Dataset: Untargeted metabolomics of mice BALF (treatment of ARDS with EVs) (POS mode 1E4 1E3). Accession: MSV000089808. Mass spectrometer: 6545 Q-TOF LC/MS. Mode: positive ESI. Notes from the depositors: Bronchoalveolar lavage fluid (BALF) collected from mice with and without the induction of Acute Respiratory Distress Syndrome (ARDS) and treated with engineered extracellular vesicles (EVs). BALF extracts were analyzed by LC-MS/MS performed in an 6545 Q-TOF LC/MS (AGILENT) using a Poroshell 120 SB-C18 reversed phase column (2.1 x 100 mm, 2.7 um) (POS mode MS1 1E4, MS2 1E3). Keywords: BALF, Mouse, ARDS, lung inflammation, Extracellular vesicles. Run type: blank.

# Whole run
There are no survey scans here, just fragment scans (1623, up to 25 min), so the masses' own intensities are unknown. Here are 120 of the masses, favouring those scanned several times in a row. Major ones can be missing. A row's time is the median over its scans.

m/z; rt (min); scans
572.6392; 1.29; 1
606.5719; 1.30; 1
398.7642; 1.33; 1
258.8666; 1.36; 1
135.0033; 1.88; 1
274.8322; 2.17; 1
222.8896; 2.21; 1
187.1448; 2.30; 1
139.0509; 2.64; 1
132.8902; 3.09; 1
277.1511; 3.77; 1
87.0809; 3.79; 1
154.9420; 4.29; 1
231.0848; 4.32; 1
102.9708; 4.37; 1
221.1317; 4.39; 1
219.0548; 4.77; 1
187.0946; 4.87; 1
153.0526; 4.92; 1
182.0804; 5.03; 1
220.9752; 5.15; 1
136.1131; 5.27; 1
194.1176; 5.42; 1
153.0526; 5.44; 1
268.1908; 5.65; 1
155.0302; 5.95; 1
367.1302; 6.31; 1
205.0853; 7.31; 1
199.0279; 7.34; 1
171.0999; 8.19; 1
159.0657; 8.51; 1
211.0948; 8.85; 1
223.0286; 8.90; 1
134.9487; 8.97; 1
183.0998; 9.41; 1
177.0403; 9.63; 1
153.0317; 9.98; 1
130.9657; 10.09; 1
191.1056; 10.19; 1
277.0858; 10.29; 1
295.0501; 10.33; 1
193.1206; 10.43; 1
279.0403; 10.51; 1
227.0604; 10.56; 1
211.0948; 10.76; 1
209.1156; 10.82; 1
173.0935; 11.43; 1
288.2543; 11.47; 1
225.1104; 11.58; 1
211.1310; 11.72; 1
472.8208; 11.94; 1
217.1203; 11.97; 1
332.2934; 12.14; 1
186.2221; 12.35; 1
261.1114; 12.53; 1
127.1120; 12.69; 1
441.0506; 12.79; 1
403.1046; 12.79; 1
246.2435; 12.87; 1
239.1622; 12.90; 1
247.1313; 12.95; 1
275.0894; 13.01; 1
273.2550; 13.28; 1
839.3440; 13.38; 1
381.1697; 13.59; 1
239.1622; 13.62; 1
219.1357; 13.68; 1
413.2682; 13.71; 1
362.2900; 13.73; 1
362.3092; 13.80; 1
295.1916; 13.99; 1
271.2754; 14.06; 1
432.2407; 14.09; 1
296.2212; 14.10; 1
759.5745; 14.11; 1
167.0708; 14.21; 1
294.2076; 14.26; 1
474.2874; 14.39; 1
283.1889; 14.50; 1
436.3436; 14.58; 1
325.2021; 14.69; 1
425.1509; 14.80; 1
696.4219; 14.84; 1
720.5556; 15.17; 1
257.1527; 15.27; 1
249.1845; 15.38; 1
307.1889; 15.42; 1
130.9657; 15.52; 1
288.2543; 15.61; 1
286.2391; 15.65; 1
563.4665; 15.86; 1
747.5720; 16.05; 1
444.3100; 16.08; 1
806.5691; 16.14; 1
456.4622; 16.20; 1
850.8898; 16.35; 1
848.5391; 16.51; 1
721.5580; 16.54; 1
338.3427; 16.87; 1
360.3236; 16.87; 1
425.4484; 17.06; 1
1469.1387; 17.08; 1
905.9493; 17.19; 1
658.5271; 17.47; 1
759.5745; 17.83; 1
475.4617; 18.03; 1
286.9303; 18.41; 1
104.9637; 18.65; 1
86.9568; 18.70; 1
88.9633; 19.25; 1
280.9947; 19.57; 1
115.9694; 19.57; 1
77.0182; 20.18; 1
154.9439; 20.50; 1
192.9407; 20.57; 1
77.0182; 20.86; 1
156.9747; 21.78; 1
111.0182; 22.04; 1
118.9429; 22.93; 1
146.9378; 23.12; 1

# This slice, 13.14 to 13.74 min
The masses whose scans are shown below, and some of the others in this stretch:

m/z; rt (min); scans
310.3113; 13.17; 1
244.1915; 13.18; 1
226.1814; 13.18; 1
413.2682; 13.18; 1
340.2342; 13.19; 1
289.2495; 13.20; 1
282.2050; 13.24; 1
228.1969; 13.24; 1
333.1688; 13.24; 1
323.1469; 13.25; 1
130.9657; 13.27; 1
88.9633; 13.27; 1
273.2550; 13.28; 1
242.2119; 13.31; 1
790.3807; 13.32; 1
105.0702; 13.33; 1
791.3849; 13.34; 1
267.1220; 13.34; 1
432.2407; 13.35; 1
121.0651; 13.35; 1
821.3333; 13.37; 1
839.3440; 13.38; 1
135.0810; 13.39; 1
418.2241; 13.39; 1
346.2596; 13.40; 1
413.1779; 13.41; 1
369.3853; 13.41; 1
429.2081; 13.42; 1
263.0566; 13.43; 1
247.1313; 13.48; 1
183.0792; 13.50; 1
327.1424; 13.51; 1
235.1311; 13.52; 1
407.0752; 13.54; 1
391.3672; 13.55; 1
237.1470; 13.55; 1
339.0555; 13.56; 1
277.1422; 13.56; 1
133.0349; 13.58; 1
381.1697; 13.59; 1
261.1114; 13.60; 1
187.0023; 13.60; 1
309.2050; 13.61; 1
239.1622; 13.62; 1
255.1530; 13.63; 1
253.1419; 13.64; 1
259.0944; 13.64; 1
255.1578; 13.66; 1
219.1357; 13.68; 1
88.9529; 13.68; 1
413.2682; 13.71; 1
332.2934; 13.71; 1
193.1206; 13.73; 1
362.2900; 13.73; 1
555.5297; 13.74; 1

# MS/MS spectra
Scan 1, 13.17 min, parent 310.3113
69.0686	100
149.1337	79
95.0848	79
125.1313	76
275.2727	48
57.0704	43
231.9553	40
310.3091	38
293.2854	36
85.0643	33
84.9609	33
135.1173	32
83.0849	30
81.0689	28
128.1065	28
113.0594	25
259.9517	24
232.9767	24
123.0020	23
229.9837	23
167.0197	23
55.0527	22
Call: Ion formula C20H40NO+; adduct and structure open.
Assigned peaks:
  310.3091 = C20H40NO+ (precursor)
  293.2854 = C20H37O+ loss of NH3
  275.2727 = C20H35+ loss of H2O + NH3
  149.1337 = C11H17+
  135.1173 = C10H15+
  128.1065 = C7H14NO+
  125.1313 = C9H17+
  95.0848 = C7H11+
  85.0643 = C5H9O+
  83.0849 = C6H11+
  81.0689 = C6H9+
  69.0686 = C5H9+
  57.0704 = C4H9+
  55.0527 = C4H7+

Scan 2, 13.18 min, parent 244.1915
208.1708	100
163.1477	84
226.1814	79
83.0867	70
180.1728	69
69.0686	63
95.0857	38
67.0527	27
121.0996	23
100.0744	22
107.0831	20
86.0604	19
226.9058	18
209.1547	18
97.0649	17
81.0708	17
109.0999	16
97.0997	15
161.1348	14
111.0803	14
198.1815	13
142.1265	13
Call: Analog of Brassylic acid (O=C(O)CCCCCCCCCCCC(=O)O); mass difference -0.9840, +HN -O. So [M+H]+ of C13H25NO3. The formula is firmer than the structure.
Assigned peaks:
  226.1814 = C13H24NO2+ loss of H2O
  209.1547 = C13H21O2+ loss of H2O + NH3
  208.1708 = C13H22NO+ loss of 2 H2O
  163.1477 = C12H19+
  121.0996 = C9H13+
  111.0803 = C7H11O+
  109.0999 = C8H13+
  100.0744 = C5H10NO+
  97.0997 = C7H13+
  97.0649 = C6H9O+
  95.0857 = C7H11+
  83.0867 = C6H11+
  81.0708 = C6H9+
  69.0686 = C5H9+
  67.0527 = C5H7+

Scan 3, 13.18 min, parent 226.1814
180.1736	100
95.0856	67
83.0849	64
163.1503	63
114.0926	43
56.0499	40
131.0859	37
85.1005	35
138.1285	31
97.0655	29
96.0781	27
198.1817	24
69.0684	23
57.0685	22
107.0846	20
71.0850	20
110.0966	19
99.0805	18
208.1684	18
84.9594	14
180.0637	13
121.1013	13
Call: Elutes with scan 2, and together they fit one molecule, C13H25NO3, as [M+H]+ there and [M+H-H2O]+ here. The ion is then C13H24NO2+.
Assigned peaks:
  208.1684 = C13H22NO+ loss of H2O
  180.1736 = C12H22N+ loss of CH2O2
  138.1285 = C9H16N+ loss of C4H8O2
  131.0859 = C10H11+
  121.1013 = C9H13+
  114.0926 = C6H12NO+
  110.0966 = C7H12N+
  107.0846 = C8H11+
  99.0805 = C6H11O+
  97.0655 = C6H9O+
  95.0856 = C7H11+
  85.1005 = C6H13+
  83.0849 = C6H11+
  71.0850 = C5H11+
  69.0684 = C5H9+
  57.0685 = C4H9+
  56.0499 = C3H6N+

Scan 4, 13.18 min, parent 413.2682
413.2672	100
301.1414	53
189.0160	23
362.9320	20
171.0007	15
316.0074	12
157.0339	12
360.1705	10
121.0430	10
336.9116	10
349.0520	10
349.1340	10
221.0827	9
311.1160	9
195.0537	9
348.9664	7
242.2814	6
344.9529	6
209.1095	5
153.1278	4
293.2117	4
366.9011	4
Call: Tentatively Diisooctyl phthalate, CC(C)CCCCCOC(=O)c1ccccc1C(=O)OCCCCCC(C)C or a related isomer (C24H38O4, [M+Na]+).

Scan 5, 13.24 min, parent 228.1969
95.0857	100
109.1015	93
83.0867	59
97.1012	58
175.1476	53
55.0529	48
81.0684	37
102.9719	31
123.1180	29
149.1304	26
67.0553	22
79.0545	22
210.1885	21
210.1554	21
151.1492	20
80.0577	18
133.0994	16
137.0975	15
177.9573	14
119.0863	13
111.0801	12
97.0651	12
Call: Ion formula C13H26NO2+; adduct and structure open.
Assigned peaks:
  175.1476 = C13H19+ loss of 2 H2O + NH3
  151.1492 = C11H19+ loss of C2H7NO2
  123.1180 = C9H15+
  119.0863 = C9H11+
  111.0801 = C7H11O+
  109.1015 = C8H13+
  97.1012 = C7H13+
  97.0651 = C6H9O+
  95.0857 = C7H11+
  83.0867 = C6H11+
  81.0684 = C6H9+
  79.0545 = C6H7+
  67.0553 = C5H7+
  55.0529 = C4H7+

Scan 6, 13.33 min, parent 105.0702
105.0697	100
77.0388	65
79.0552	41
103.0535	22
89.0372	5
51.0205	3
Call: Ion formula C8H9+; adduct and structure open.
Assigned peaks:
  105.0697 = C8H9+ (precursor)
  89.0372 = C7H5+ loss of CH4
  79.0552 = C6H7+ loss of C2H2
  77.0388 = C6H5+ loss of C2H4

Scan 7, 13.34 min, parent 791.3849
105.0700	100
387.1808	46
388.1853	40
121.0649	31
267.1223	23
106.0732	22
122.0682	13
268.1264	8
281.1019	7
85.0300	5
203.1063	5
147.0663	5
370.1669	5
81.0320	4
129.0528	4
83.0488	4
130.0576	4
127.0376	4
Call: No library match. No formula scored well.

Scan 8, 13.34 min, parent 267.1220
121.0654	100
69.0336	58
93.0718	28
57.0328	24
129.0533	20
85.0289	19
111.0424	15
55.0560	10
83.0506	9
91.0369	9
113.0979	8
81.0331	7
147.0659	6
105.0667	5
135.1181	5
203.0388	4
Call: Ion formula C14H19O5+; adduct and structure open.
Assigned peaks:
  147.0659 = C6H11O4+
  135.1181 = C10H15+
  129.0533 = C6H9O3+
  121.0654 = C8H9O+
  85.0289 = C4H5O2+
  83.0506 = C5H7O+
  81.0331 = C5H5O+
  69.0336 = C4H5O+
  57.0328 = C3H5O+
Ranked candidates for C14H20O6 [M+H-H2O]+:
  Cc1ccc(C2OC(CO)C(O)C(C(O)CO)O2)cc1, p=0.06
  Cc1ccc(C2OCC(O)C(C(O)C(O)CO)O2)cc1, p=0.06
  other, p=0.88

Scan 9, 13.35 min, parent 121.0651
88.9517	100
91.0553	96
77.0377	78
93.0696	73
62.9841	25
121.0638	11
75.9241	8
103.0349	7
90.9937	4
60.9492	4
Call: Ion formula probably C8H9O+. A better scan would help confirm this.
Assigned peaks:
  121.0638 = C8H9O+ (precursor)
  93.0696 = C7H9+ loss of CO
  91.0553 = C7H7+ loss of CH2O
  77.0377 = C6H5+ loss of C2H4O

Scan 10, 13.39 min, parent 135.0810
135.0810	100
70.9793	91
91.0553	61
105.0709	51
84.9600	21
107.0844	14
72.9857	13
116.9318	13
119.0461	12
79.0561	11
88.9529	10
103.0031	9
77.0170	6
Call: Ion C9H11O+, likely [M+H]+ of C9H10O; structure open.

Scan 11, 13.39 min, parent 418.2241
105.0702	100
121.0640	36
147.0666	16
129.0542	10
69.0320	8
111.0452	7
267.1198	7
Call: Ion formula probably C23H32NO6+. A better scan would help confirm this.
Assigned peaks:
  147.0666 = C6H11O4+
  129.0542 = C6H9O3+
  121.0640 = C8H9O+
  111.0452 = C6H7O2+
  105.0702 = C8H9+
  69.0320 = C4H5O+

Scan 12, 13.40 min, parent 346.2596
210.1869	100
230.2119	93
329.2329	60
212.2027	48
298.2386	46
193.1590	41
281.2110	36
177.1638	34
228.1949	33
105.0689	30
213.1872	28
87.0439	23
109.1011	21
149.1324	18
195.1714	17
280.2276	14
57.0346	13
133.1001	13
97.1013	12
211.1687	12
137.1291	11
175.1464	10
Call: Ion formula C18H36NO5+; adduct and structure open.
Assigned peaks:
  329.2329 = C18H33O5+ loss of NH3
  298.2386 = C17H32NO3+ loss of CH4O2
  281.2110 = C17H29O3+
  280.2276 = C17H30NO2+
  230.2119 = C13H28NO2+
  228.1949 = C13H26NO2+
  212.2027 = C13H26NO+
  211.1687 = C13H23O2+
  210.1869 = C13H24NO+
  177.1638 = C13H21+
  175.1464 = C13H19+
  149.1324 = C11H17+
  133.1001 = C10H13+
  109.1011 = C8H13+
  105.0689 = C8H9+
  97.1013 = C7H13+
  87.0439 = C4H7O2+
  57.0346 = C3H5O+

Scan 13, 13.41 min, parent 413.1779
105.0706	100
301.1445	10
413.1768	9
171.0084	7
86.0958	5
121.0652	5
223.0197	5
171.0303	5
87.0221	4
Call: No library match. No formula scored well.

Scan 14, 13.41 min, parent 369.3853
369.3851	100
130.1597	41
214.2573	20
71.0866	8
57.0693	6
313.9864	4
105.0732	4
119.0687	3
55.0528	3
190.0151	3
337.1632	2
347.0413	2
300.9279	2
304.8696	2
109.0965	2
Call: Ion formula probably C23H49N2O+. A better scan would help confirm this.
Assigned peaks:
  369.3851 = C23H49N2O+ (precursor)
  130.1597 = C8H20N+
  71.0866 = C5H11+
  57.0693 = C4H9+
  55.0528 = C4H7+

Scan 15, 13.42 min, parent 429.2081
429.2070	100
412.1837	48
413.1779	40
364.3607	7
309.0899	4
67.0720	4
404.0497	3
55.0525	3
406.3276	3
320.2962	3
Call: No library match. Formula candidates: C29H25N4+, score 0.57; C16H33N2O11+, score 0.18. Top candidate: [M+H]+ of C29H24N4. If C29H25N4+: fragments: 413.1779 C28H21N4+, 412.1837 C29H22N3+.

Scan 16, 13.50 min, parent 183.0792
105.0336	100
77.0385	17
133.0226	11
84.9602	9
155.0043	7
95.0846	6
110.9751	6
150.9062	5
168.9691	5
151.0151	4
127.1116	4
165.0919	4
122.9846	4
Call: Ion formula probably C13H11O+. A better scan would help confirm this.
Assigned peaks:
  105.0336 = C7H5O+ loss of C6H6
  77.0385 = C6H5+
Ranked candidates for C13H10O [M+H]+:
  Benzophenone, O=C(c1ccccc1)c1ccccc1, p=0.21
  Atractylodin, CC=CC#CC#CC=Cc1ccco1, p=0.04
  other, p=0.75

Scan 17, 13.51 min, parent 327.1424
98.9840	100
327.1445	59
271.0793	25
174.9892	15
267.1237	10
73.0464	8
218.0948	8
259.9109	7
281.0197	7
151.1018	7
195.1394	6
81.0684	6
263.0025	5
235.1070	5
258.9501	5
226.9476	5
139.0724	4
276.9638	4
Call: Tentatively 5-butoxy-3-butoxycarbonyl-3-hydroxy-5-oxopentanoic acid, CCCCOC(=O)CC(O)(CC(=O)O)C(=O)OCCCC or a related isomer (C14H24O7, [M+Na]+). This ion alone may not settle the call.
Assigned peaks:
  327.1445 = C14H24NaO7+ (precursor)
  271.0793 = C10H16NaO7+ loss of C4H8
  267.1237 = C14H19O5+
  195.1394 = C12H19O2+
  139.0724 = C6H12NaO2+

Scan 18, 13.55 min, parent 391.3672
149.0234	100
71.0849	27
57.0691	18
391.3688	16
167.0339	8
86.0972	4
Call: Ion formula probably C23H48N2NaO+. This ion alone may not settle the call.

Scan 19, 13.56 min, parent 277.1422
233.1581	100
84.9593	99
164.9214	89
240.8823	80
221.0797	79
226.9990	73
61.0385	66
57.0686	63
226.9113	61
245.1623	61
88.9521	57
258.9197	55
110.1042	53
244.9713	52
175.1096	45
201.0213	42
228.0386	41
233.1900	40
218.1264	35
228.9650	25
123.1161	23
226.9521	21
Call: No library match. No formula scored well. Precursor loses C4H8 to 221.0797.

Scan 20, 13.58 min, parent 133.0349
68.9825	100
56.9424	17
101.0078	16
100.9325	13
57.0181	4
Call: Probably not a sample metabolite as such: magnesium adduct ion, MgC3H9O4+.

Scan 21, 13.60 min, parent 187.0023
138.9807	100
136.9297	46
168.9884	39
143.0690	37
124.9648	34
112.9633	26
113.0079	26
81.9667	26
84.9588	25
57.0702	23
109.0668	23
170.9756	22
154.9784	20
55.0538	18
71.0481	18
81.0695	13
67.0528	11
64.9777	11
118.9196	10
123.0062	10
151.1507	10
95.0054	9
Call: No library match. No formula scored well.

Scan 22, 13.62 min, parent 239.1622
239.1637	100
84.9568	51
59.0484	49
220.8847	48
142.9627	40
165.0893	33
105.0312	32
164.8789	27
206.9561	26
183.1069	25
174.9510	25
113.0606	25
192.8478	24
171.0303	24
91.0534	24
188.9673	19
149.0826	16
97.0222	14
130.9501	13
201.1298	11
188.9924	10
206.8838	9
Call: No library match. No formula scored well.

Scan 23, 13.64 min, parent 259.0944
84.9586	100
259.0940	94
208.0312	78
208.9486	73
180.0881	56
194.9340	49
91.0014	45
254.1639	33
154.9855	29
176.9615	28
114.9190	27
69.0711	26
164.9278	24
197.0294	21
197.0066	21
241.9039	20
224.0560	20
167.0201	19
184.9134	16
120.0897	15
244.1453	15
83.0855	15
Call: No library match. No formula scored well. Precursor loses H2O + NH3 to 224.0560.

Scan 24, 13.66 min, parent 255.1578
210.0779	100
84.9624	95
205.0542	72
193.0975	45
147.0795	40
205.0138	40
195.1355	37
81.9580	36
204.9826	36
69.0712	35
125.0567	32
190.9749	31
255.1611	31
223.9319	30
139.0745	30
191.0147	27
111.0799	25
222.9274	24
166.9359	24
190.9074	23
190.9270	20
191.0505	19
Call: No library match. No formula scored well. Precursor loses C2H4O2 to 195.1355.

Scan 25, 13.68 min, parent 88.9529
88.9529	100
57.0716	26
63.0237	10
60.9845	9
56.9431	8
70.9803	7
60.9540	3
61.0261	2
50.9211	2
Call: Likely inorganic or metal-containing ion. A better scan would help confirm this.

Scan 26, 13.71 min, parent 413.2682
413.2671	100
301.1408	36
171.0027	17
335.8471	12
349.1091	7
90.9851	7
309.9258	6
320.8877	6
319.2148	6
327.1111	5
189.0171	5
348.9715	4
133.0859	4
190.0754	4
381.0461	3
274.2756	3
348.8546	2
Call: Tentatively Diisooctyl phthalate, CC(C)CCCCCOC(=O)c1ccccc1C(=O)OCCCCCC(C)C or a related isomer (C24H38O4, [M+Na]+).

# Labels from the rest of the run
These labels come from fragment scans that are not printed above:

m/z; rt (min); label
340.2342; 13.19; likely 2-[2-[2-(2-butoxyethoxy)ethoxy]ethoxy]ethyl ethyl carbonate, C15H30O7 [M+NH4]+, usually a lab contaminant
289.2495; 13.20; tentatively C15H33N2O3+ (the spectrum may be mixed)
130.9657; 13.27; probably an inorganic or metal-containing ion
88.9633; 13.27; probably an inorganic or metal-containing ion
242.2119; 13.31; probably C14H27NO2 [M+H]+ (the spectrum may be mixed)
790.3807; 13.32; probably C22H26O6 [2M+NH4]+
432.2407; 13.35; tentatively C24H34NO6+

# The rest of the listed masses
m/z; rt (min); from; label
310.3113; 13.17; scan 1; C20H40NO+
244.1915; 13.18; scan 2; probably C13H25NO3 [M+H]+
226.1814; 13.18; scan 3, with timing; probably [M+H-H2O]+ of the molecule that gives 244.1915 (C13H25NO3)
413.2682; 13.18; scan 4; tentatively Diisooctyl phthalate or an isomer, C24H38O4 [M+Na]+, usually a lab contaminant
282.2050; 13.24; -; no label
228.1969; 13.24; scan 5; C13H26NO2+
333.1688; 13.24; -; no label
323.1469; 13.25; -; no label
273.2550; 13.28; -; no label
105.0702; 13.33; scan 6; C8H9+
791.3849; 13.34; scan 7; no label
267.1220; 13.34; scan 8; C14H19O5+
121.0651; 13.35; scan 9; tentatively C8H9O+
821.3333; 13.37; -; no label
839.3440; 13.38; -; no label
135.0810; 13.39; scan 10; probably C9H10O [M+H]+
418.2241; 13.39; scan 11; tentatively C23H32NO6+
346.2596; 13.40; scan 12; C18H36NO5+
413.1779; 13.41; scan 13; no label
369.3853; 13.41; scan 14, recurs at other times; tentatively C23H49N2O+ (perhaps background, or a peak's tail)
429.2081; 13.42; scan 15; no label
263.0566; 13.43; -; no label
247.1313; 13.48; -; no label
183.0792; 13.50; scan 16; tentatively C13H11O+
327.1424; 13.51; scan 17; tentatively 5-butoxy-3-butoxycarbonyl-3-hydroxy-5-oxopentanoic acid or an isomer, C14H24O7 [M+Na]+
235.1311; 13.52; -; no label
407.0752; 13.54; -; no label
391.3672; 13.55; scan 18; tentatively C23H48N2NaO+
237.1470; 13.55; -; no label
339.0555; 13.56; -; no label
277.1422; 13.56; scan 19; no label
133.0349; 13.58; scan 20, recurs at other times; probably a magnesium adduct ion (perhaps background, or a peak's tail)
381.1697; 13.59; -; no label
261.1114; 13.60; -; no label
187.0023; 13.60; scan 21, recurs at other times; no label (perhaps background, or a peak's tail)
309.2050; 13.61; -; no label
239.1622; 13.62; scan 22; no label
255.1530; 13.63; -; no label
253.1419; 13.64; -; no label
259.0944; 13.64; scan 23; no label
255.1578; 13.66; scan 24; no label
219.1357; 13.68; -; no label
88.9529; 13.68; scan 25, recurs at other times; probably an inorganic or metal-containing ion (perhaps background, or a peak's tail)
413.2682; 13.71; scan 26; tentatively Diisooctyl phthalate or an isomer, C24H38O4 [M+Na]+, usually a lab contaminant
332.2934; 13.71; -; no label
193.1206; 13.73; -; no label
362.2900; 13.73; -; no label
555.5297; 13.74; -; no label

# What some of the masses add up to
- At 13.18 min, 2 masses probably come from one molecule, C13H25NO3: 244.1915 [M+H]+ and 226.1814 [M+H-H2O]+.